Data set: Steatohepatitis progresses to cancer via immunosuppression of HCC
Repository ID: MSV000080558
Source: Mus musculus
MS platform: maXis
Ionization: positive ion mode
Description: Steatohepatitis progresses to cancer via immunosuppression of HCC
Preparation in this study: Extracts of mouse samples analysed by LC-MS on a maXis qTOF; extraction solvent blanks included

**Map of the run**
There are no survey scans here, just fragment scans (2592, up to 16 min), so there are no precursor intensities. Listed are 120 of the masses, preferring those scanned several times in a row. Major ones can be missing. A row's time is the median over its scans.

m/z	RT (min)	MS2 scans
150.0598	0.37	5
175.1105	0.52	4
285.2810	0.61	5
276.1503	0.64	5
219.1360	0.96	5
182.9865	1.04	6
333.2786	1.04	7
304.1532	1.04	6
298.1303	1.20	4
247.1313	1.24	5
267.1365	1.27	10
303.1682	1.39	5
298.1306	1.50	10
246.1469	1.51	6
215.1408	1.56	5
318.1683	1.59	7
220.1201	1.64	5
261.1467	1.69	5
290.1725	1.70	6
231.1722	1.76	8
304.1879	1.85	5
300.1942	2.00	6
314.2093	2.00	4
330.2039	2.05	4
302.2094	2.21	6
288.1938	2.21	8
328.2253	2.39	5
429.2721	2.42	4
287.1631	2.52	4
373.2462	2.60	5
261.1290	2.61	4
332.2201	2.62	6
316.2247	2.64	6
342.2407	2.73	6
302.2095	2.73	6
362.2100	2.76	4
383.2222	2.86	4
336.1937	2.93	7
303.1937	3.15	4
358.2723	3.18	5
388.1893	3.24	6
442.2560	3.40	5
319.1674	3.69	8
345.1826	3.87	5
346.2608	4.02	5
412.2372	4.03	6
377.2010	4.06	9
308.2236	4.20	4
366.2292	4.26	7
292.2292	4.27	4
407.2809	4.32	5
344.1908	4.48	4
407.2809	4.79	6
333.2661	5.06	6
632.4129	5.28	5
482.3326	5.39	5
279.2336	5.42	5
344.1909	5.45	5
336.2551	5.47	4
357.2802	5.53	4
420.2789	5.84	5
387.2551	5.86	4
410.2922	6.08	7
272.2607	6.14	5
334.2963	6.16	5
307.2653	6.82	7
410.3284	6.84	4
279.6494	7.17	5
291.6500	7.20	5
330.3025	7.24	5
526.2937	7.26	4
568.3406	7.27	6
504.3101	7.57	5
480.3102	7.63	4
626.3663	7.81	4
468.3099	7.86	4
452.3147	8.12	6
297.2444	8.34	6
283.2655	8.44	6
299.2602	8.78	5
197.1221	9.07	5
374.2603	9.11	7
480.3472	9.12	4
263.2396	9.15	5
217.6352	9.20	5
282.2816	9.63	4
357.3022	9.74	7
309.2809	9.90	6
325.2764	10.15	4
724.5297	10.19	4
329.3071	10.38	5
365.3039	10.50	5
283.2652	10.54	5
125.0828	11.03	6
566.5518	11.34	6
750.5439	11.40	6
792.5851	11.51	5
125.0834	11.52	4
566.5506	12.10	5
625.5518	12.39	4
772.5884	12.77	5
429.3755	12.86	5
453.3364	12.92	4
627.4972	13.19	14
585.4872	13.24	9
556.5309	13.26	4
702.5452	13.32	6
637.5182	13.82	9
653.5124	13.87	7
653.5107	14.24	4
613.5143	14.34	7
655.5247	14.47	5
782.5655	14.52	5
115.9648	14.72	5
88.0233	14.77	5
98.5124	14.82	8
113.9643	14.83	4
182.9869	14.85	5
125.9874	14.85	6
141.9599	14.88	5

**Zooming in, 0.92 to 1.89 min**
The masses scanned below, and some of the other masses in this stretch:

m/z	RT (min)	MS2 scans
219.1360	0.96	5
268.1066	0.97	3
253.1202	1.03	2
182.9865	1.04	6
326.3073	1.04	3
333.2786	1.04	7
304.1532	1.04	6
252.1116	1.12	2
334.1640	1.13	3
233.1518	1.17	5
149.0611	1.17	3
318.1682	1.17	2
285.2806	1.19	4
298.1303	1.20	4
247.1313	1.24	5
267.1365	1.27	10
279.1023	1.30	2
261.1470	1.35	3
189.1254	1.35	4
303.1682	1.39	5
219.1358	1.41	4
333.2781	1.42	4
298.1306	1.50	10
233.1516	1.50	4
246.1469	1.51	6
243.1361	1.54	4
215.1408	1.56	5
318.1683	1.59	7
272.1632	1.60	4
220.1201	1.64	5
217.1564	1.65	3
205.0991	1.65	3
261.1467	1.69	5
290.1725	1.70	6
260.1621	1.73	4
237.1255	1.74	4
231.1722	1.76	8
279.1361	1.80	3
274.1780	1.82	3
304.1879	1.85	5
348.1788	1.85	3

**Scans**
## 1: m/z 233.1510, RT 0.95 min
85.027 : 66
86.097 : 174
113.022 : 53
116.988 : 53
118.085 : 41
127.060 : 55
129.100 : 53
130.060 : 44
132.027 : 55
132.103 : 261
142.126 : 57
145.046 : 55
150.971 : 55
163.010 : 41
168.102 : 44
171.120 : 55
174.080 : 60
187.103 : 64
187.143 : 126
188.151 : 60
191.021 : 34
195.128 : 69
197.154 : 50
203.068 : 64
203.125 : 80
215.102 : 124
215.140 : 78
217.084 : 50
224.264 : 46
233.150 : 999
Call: Best ion formula, uncertain: C10H21N2O4+.

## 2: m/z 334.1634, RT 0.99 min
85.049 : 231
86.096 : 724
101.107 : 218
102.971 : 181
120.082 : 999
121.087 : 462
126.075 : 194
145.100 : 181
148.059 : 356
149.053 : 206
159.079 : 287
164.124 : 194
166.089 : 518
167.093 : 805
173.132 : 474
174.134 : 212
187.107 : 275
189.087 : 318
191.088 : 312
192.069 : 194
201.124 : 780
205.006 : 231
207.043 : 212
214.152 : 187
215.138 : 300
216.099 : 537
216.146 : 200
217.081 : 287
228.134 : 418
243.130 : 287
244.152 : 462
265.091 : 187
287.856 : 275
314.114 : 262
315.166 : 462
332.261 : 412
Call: Ion C13H24N3O7+, likely [M+H]+ of C13H23N3O7; structure open. This scan alone may not settle the call. Confidence 0.74.
Peaks:
m/z 86.096 C5H12N+
m/z 101.107 C5H13N2+
m/z 120.082 C8H10N+
m/z 145.100 C11H13+
m/z 148.059 C5H10NO4+
m/z 159.079 C6H11N2O3+
m/z 166.089 C9H12NO2+
m/z 167.093 C6H15O5+
m/z 187.107 C8H15N2O3+
m/z 189.087 C7H13N2O4+
m/z 192.069 C10H10NO3+
m/z 201.124 C9H17N2O3+
m/z 215.138 C10H19N2O3+
m/z 216.099 C8H14N3O4+
m/z 217.081 C8H13N2O5+
m/z 228.134 C10H18N3O3+

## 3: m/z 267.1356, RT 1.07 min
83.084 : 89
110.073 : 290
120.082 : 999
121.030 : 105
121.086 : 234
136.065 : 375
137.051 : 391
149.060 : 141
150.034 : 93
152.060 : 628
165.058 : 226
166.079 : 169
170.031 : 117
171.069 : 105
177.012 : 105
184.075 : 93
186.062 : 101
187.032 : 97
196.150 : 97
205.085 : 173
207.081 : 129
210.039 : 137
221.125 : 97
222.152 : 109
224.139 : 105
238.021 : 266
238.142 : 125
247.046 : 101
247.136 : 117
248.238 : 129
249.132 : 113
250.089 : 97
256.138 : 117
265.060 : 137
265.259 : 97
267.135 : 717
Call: Ion C13H19N2O4+, likely [M+H]+ of C13H18N2O4; structure open. This scan alone may not settle the call. Confidence 0.74.
Peaks:
m/z 83.084 C6H11+
m/z 120.082 C8H10N+
m/z 121.030 C7H5O2+
m/z 149.060 C9H9O2+
m/z 205.085 C12H13O3+ (CH6N2O lost)
m/z 267.135 precursor

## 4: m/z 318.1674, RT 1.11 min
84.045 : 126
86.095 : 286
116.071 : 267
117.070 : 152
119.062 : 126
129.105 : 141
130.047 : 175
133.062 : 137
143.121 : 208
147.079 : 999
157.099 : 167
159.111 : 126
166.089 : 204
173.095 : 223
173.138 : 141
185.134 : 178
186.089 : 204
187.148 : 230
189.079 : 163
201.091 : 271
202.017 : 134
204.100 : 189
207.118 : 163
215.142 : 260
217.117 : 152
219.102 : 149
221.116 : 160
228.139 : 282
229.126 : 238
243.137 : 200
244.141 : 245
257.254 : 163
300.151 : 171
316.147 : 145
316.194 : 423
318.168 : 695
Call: Best ion formula, uncertain: C13H24N3O6+. This scan alone may not settle the call. Confidence 0.72.
Peaks:
m/z 84.045 C4H6NO+
m/z 86.095 C5H12N+
m/z 116.071 C5H10NO2+
m/z 117.070 C9H9+
m/z 119.062 C7H7N2+
m/z 129.105 C6H13N2O+
m/z 133.062 C4H9N2O3+
m/z 157.099 C7H13N2O2+
m/z 166.089 C9H12NO2+
m/z 186.089 C7H12N3O3+
m/z 204.100 C7H14N3O4+
m/z 215.142 C10H19N2O3+
m/z 217.117 C9H17N2O4+
m/z 221.116 C8H17N2O5+ (C5H7NO lost)
m/z 243.137 C11H19N2O4+ (C2H5NO2 lost)
m/z 318.168 precursor

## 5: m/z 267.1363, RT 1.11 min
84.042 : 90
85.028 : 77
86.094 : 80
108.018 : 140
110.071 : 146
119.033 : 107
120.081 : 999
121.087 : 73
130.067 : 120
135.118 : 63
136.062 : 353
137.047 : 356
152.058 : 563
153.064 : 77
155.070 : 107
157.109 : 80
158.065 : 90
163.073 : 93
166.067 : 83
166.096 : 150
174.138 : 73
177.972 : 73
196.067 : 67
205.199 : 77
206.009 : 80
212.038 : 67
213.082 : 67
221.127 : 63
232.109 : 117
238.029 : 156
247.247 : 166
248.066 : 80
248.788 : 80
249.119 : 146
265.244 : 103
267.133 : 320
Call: Best ion formula, uncertain: C13H19N2O4+. This scan alone may not settle the call. Confidence 0.65.
Peaks:
m/z 85.028 C4H5O2+
m/z 119.033 C4H7O4+
m/z 120.081 C8H10N+
m/z 130.067 C9H8N+
m/z 135.118 C10H15+
m/z 136.062 C4H10NO4+
m/z 155.070 C8H11O3+
m/z 163.073 C5H11N2O4+
m/z 166.067 C12H8N+
m/z 221.127 C12H17N2O2+ (CH2O2 lost)
m/z 267.133 precursor

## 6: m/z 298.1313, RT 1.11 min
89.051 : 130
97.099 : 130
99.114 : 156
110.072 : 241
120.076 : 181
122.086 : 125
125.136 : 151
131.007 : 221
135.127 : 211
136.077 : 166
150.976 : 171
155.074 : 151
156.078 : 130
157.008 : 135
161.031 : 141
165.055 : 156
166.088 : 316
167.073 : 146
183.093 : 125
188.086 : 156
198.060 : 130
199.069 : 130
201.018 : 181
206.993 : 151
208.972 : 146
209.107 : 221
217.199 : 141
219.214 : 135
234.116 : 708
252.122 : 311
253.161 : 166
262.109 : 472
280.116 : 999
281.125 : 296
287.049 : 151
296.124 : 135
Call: Best ion formula, uncertain: C14H20NO6+. This scan alone may not settle the call.

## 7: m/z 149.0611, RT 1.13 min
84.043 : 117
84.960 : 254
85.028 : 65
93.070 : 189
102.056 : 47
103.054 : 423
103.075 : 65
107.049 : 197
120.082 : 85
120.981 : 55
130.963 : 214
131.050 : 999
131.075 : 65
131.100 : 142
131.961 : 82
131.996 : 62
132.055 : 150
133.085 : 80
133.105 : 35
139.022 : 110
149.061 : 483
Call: Ion C9H9O2+, likely [M+H]+ of C9H8O2; structure open. Confidence 0.80.
Peaks:
m/z 85.028 C4H5O2+ (C5H4 lost)
m/z 93.070 C7H9+ (C2O2 lost)
m/z 103.054 C8H7+ (CH2O2 lost)
m/z 107.049 C7H7O+ (C2H2O lost)
m/z 131.050 C9H7O+ (H2O lost)
m/z 149.061 precursor

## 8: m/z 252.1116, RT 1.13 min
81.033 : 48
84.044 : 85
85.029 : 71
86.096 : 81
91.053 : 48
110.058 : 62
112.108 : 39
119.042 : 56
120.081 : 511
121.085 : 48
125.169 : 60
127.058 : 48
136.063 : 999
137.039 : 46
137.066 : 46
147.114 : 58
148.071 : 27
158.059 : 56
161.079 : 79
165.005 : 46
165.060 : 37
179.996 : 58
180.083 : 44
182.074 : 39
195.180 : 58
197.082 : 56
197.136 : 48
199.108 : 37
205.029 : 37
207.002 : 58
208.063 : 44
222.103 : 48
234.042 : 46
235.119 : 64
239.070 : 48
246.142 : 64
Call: Best ion formula, uncertain: C10H14N5O3+. This scan alone may not settle the call. Confidence 0.74.
Peaks:
m/z 84.044 C4H6NO+
m/z 85.029 C4H5O2+
m/z 120.081 C8H10N+
m/z 136.063 C5H6N5+
Structure candidates for C10H13N5O3 [M+H]+, most likely first:
cordycepin, Nc1ncnc2c1ncn2C1OC(CO)CC1O 0.12
5'-deoxyadenosine, CC1OC(n2cnc3c(N)ncnc32)C(O)C1O 0.06
none of these 0.82

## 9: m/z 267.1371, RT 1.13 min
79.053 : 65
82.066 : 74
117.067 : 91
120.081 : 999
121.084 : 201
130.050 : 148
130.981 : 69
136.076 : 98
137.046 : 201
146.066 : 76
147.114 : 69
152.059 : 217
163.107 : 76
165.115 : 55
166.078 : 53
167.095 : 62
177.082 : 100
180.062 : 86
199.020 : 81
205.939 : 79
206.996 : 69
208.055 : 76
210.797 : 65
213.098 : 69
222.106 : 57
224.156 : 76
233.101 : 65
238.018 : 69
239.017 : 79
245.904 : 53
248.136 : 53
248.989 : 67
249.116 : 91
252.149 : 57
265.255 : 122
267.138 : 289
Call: Best ion formula, uncertain: C13H19N2O4+. This scan alone may not settle the call. Confidence 0.63.
Peaks:
m/z 79.053 C6H7+
m/z 82.066 C5H8N+
m/z 117.067 C4H9N2O2+
m/z 120.081 C8H10N+
m/z 130.050 C5H8NO3+
m/z 136.076 C8H10NO+
m/z 147.114 C6H15N2O2+
m/z 163.107 C6H15N2O3+

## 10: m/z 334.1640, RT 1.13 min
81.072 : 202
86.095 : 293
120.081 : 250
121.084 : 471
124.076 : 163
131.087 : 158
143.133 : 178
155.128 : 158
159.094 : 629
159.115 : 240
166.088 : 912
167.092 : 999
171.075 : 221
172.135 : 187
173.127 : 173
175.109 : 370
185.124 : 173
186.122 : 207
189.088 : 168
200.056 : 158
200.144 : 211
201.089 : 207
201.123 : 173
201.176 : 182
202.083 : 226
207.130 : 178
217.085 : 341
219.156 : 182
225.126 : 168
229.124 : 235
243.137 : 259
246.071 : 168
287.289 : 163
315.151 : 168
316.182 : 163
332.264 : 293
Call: Ion C13H24N3O7+, likely [M+H]+ of C13H23N3O7; structure open. This scan alone may not settle the call. Confidence 0.84.
Peaks:
m/z 81.072 C6H9+
m/z 86.095 C5H12N+
m/z 120.081 C8H10N+
m/z 124.076 C7H10NO+
m/z 131.087 C10H11+
m/z 159.094 C10H11N2+
m/z 159.115 C7H15N2O2+
m/z 166.088 C9H12NO2+
m/z 167.092 C6H15O5+
m/z 172.135 C9H18NO2+
m/z 175.109 C7H15N2O3+
m/z 189.088 C7H13N2O4+
m/z 200.056 C8H10NO5+
m/z 201.089 C8H13N2O4+
m/z 201.123 C9H17N2O3+
m/z 202.083 C7H12N3O4+
m/z 217.085 C8H13N2O5+
m/z 225.126 C11H17N2O3+
m/z 243.137 C11H19N2O4+ (C2H5NO3 lost)
m/z 246.071 C8H12N3O6+ (C5H12O lost)

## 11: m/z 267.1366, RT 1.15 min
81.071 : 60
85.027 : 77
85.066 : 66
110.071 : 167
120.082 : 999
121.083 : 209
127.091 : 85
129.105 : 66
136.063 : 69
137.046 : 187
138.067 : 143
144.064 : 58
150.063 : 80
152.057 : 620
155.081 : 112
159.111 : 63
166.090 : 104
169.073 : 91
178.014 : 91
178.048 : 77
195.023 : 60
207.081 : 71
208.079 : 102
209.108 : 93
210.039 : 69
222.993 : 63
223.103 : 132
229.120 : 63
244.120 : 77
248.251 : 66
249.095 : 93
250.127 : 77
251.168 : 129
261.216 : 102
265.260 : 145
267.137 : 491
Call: Best ion formula, uncertain: C13H19N2O4+. This scan alone may not settle the call. Confidence 0.72.
Peaks:
m/z 81.071 C6H9+
m/z 85.066 C5H9O+
m/z 120.082 C8H10N+
m/z 136.063 C4H10NO4+
m/z 144.064 C6H10NO3+
m/z 155.081 C7H11N2O2+
m/z 229.120 C10H17N2O4+ (C3H2 lost)
m/z 267.137 precursor

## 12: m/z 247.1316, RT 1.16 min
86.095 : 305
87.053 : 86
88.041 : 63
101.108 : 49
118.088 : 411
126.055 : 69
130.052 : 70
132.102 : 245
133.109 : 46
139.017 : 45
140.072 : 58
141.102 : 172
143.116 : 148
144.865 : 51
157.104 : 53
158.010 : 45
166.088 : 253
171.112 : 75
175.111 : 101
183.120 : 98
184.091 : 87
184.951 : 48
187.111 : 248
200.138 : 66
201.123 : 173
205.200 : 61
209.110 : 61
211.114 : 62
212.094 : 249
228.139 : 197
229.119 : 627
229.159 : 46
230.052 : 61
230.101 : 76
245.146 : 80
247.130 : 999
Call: Best ion formula, uncertain: C10H19N2O5+. Confidence 0.64. Likely class: Carboxylic acids and derivatives.
Peaks:
m/z 86.095 C5H12N+
m/z 88.041 C3H6NO2+
m/z 101.108 C5H13N2+
m/z 118.088 C5H12NO2+
m/z 126.055 C6H8NO2+
m/z 130.052 C5H8NO3+
m/z 132.102 C6H14NO2+
m/z 140.072 C7H10NO2+
m/z 141.102 C7H13N2O+
m/z 166.088 C9H12NO2+
m/z 171.112 C8H15N2O2+ (C2H4O3 lost)
m/z 187.111 C8H15N2O3+ (C2H4O2 lost)
m/z 201.123 C9H17N2O3+ (CH2O2 lost)
m/z 212.094 C10H14NO4+ (H2O + NH3 lost)
m/z 229.119 C10H17N2O4+ (H2O lost)
m/z 247.130 precursor
Structure candidates for C10H18N2O5 [M+H]+, most likely first:
Asp-Ile, CCC(C)C(NC(=O)C(N)CC(=O)O)C(=O)O 0.39
aspartylleucine, CC(C)CC(NC(=O)C(N)CC(=O)O)C(=O)O 0.15
none of these 0.46

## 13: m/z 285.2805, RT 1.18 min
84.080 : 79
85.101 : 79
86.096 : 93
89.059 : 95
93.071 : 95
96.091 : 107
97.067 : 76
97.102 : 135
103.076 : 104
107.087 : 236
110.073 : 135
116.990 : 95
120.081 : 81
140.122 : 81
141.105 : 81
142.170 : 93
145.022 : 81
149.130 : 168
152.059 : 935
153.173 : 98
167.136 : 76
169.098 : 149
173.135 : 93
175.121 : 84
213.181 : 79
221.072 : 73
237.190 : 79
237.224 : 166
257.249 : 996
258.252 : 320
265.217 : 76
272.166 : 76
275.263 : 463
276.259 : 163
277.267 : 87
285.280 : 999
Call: Tentatively ethyl hexadecanoate, CCCCCCCCCCCCCCCC(=O)OCC or a related isomer (C18H36O2, [M+H]+).

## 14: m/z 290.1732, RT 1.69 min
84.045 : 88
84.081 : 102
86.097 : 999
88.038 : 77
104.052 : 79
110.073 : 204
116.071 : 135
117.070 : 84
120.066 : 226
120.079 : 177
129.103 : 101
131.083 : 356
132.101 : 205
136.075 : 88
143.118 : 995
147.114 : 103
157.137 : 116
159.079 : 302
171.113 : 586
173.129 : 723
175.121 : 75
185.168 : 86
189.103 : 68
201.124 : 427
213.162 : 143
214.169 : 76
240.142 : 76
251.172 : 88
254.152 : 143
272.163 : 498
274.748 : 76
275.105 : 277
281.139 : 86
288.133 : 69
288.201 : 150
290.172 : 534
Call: Ion C12H24N3O5+, likely [M+H]+ of C12H23N3O5; structure open. Confidence 0.94.
Peaks:
m/z 84.045 C4H6NO+
m/z 84.081 C5H10N+
m/z 86.097 C5H12N+
m/z 88.038 C3H6NO2+
m/z 116.071 C5H10NO2+
m/z 117.070 C9H9+
m/z 120.066 C4H10NO3+
m/z 129.103 C6H13N2O+
m/z 131.083 C5H11N2O2+
m/z 132.101 C6H14NO2+
m/z 136.075 C8H10NO+
m/z 143.118 C7H15N2O+
m/z 147.114 C6H15N2O2+
m/z 159.079 C6H11N2O3+
m/z 171.113 C8H15N2O2+
m/z 173.129 C8H17N2O2+
m/z 189.103 C11H13N2O+
m/z 201.124 C9H17N2O3+ (C3H7NO2 lost)
m/z 213.162 C11H21N2O2+ (CH3NO3 lost)
m/z 254.152 C12H20N3O3+ (2 H2O lost)
m/z 272.163 C12H22N3O4+ (H2O lost)
m/z 290.172 precursor

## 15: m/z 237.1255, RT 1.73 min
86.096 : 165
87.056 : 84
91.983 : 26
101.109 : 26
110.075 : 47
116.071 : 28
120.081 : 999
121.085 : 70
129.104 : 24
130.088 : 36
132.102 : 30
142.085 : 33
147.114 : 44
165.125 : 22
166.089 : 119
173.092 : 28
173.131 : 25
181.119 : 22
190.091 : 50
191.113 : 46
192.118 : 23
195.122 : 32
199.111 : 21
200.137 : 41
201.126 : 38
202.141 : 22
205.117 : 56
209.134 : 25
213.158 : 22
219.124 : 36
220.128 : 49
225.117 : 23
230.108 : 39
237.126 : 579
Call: Ion C12H17N2O3+, likely [M+H]+ of C12H16N2O3; structure open. Confidence 0.94. Likely class: Carboxylic acids and derivatives.
Peaks:
m/z 86.096 C5H12N+
m/z 87.056 C3H7N2O+
m/z 120.081 C8H10N+
m/z 166.089 C9H12NO2+ (C3H5NO lost)
m/z 237.126 precursor

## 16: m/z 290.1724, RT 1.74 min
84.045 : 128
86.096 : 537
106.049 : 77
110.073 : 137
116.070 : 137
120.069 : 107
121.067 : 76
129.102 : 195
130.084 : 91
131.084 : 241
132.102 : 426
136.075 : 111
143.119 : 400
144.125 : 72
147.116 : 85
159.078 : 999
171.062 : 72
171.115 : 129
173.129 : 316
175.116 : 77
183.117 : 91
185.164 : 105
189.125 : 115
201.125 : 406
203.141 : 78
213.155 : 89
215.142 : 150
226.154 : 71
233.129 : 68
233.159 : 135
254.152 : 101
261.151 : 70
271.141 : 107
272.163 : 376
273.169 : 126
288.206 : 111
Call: Ion C12H24N3O5+, likely [M+H]+ of C12H23N3O5; structure open. Confidence 0.95.
Peaks:
m/z 84.045 C4H6NO+
m/z 86.096 C5H12N+
m/z 106.049 C3H8NO3+
m/z 116.070 C5H10NO2+
m/z 121.067 C8H9O+
m/z 129.102 C6H13N2O+
m/z 131.084 C10H11+
m/z 132.102 C6H14NO2+
m/z 136.075 C8H10NO+
m/z 143.119 C7H15N2O+
m/z 147.116 C11H15+
m/z 159.078 C6H11N2O3+
m/z 171.115 C8H15N2O2+
m/z 173.129 C8H17N2O2+
m/z 185.164 C10H21N2O+
m/z 189.125 C8H17N2O3+
m/z 201.125 C9H17N2O3+ (C3H7NO2 lost)
m/z 203.141 C9H19N2O3+ (C3H5NO2 lost)
m/z 215.142 C10H19N2O3+ (C2H5NO2 lost)
m/z 226.154 C11H20N3O2+ (CH2O2 + H2O lost)
m/z 254.152 C12H20N3O3+ (2 H2O lost)
m/z 272.163 C12H22N3O4+ (H2O lost)

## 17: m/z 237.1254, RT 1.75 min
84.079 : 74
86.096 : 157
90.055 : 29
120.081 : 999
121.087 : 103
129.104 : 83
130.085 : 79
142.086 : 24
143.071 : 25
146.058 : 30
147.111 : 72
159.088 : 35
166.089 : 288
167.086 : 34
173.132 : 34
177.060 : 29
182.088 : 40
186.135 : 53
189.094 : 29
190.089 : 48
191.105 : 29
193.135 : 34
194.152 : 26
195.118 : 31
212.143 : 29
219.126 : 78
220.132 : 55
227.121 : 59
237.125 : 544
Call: Ion C12H17N2O3+, likely [M+H]+ of C12H16N2O3; structure open. Confidence 0.95. Likely class: Carboxylic acids and derivatives.
Peaks:
m/z 86.096 C5H12N+
m/z 120.081 C8H10N+
m/z 129.104 C6H13N2O+
m/z 166.089 C9H12NO2+ (C3H5NO lost)
m/z 190.089 C11H12NO2+ (CH5NO lost)
m/z 237.125 precursor

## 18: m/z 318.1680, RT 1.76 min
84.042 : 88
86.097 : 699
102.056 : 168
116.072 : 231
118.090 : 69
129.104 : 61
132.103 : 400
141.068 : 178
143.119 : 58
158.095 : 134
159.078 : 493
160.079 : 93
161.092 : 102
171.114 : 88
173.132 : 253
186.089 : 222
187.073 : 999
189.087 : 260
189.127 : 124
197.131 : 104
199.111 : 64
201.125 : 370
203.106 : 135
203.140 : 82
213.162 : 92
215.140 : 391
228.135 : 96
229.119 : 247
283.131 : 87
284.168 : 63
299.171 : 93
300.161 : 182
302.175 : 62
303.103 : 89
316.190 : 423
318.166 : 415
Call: Ion C13H24N3O6+, likely [M+H]+ of C13H23N3O6; structure open. Confidence 0.97.
Peaks:
m/z 86.097 C5H12N+
m/z 102.056 C4H8NO2+
m/z 116.072 C5H10NO2+
m/z 129.104 C6H13N2O+
m/z 132.103 C6H14NO2+
m/z 141.068 C6H9N2O2+
m/z 143.119 C7H15N2O+
m/z 159.078 C6H11N2O3+
m/z 161.092 C6H13N2O3+
m/z 171.114 C8H15N2O2+
m/z 186.089 C7H12N3O3+
m/z 187.073 C7H11N2O4+
m/z 189.087 C7H13N2O4+
m/z 197.131 C10H17N2O2+
m/z 201.125 C9H17N2O3+
m/z 203.140 C9H19N2O3+
m/z 213.162 C11H21N2O2+
m/z 215.140 C10H19N2O3+
m/z 228.135 C10H18N3O3+ (C3H6O3 lost)
m/z 229.119 C10H17N2O4+ (C3H7NO2 lost)
m/z 283.131 C13H19N2O5+ (H2O + NH3 lost)
m/z 318.166 precursor

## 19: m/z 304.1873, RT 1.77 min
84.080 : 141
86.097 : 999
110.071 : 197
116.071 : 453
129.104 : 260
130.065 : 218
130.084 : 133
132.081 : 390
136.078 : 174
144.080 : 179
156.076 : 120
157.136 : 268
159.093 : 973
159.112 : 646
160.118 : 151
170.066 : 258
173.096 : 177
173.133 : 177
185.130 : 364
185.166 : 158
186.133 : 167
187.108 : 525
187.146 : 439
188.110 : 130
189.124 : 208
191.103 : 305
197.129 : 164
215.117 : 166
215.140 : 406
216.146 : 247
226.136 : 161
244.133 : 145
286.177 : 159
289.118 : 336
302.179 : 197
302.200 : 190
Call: Ion C13H26N3O5+, likely [M+H]+ of C13H25N3O5; structure open. Confidence 0.94.
Peaks:
m/z 84.080 C5H10N+
m/z 86.097 C5H12N+
m/z 110.071 C5H8N3+
m/z 116.071 C5H10NO2+
m/z 129.104 C6H13N2O+
m/z 130.065 C9H8N+
m/z 132.081 C9H10N+
m/z 136.078 C8H10NO+
m/z 144.080 C10H10N+
m/z 156.076 C6H10N3O2+
m/z 159.093 C10H11N2+
m/z 159.112 C7H15N2O2+
m/z 173.096 C12H13O+
m/z 185.130 C9H17N2O2+
m/z 185.166 C10H21N2O+
m/z 187.108 C8H15N2O3+
m/z 187.146 C9H19N2O2+
m/z 189.124 C8H17N2O3+
m/z 191.103 C7H15N2O4+
m/z 197.129 C10H17N2O2+
m/z 215.117 C13H15N2O+
m/z 215.140 C10H19N2O3+ (C3H7NO2 lost)
m/z 244.133 C10H18N3O4+ (C3H8O lost)
m/z 286.177 C13H24N3O4+ (H2O lost)

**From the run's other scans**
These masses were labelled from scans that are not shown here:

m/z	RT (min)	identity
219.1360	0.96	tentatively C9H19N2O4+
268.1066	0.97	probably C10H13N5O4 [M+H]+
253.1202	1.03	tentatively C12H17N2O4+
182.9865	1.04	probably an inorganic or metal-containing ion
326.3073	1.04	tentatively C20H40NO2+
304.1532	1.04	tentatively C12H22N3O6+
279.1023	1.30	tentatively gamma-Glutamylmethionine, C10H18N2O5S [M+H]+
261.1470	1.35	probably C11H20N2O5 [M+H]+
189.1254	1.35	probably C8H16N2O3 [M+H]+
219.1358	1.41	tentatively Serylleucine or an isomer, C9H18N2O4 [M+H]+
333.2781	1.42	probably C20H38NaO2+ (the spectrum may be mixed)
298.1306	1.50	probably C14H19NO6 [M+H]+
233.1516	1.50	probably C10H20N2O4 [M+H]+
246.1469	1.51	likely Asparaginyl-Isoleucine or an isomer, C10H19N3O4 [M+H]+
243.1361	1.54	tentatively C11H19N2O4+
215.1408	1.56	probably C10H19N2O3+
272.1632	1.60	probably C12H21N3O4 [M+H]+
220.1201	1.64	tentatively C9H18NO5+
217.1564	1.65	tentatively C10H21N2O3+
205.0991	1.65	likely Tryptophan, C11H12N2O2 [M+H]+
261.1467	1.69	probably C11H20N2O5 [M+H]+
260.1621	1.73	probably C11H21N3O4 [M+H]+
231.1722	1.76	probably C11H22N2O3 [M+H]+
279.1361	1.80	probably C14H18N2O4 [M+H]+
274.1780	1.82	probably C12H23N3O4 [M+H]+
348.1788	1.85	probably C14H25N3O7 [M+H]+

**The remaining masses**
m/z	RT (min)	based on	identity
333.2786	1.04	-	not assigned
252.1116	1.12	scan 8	tentatively C10H14N5O3+
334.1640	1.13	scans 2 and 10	probably C13H23N3O7 [M+H]+
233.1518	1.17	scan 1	tentatively C10H21N2O4+
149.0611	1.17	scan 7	probably C9H8O2 [M+H]+
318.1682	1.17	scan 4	tentatively C13H24N3O6+
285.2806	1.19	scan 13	tentatively ethyl hexadecanoate or an isomer, C18H36O2 [M+H]+
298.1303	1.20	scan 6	tentatively C14H20NO6+
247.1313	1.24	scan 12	tentatively C10H19N2O5+
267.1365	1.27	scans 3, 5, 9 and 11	probably C13H18N2O4 [M+H]+
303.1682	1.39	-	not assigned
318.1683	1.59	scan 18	probably C13H23N3O6 [M+H]+
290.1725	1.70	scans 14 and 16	probably C12H23N3O5 [M+H]+
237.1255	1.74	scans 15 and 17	probably C12H16N2O3 [M+H]+
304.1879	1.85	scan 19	probably C13H25N3O5 [M+H]+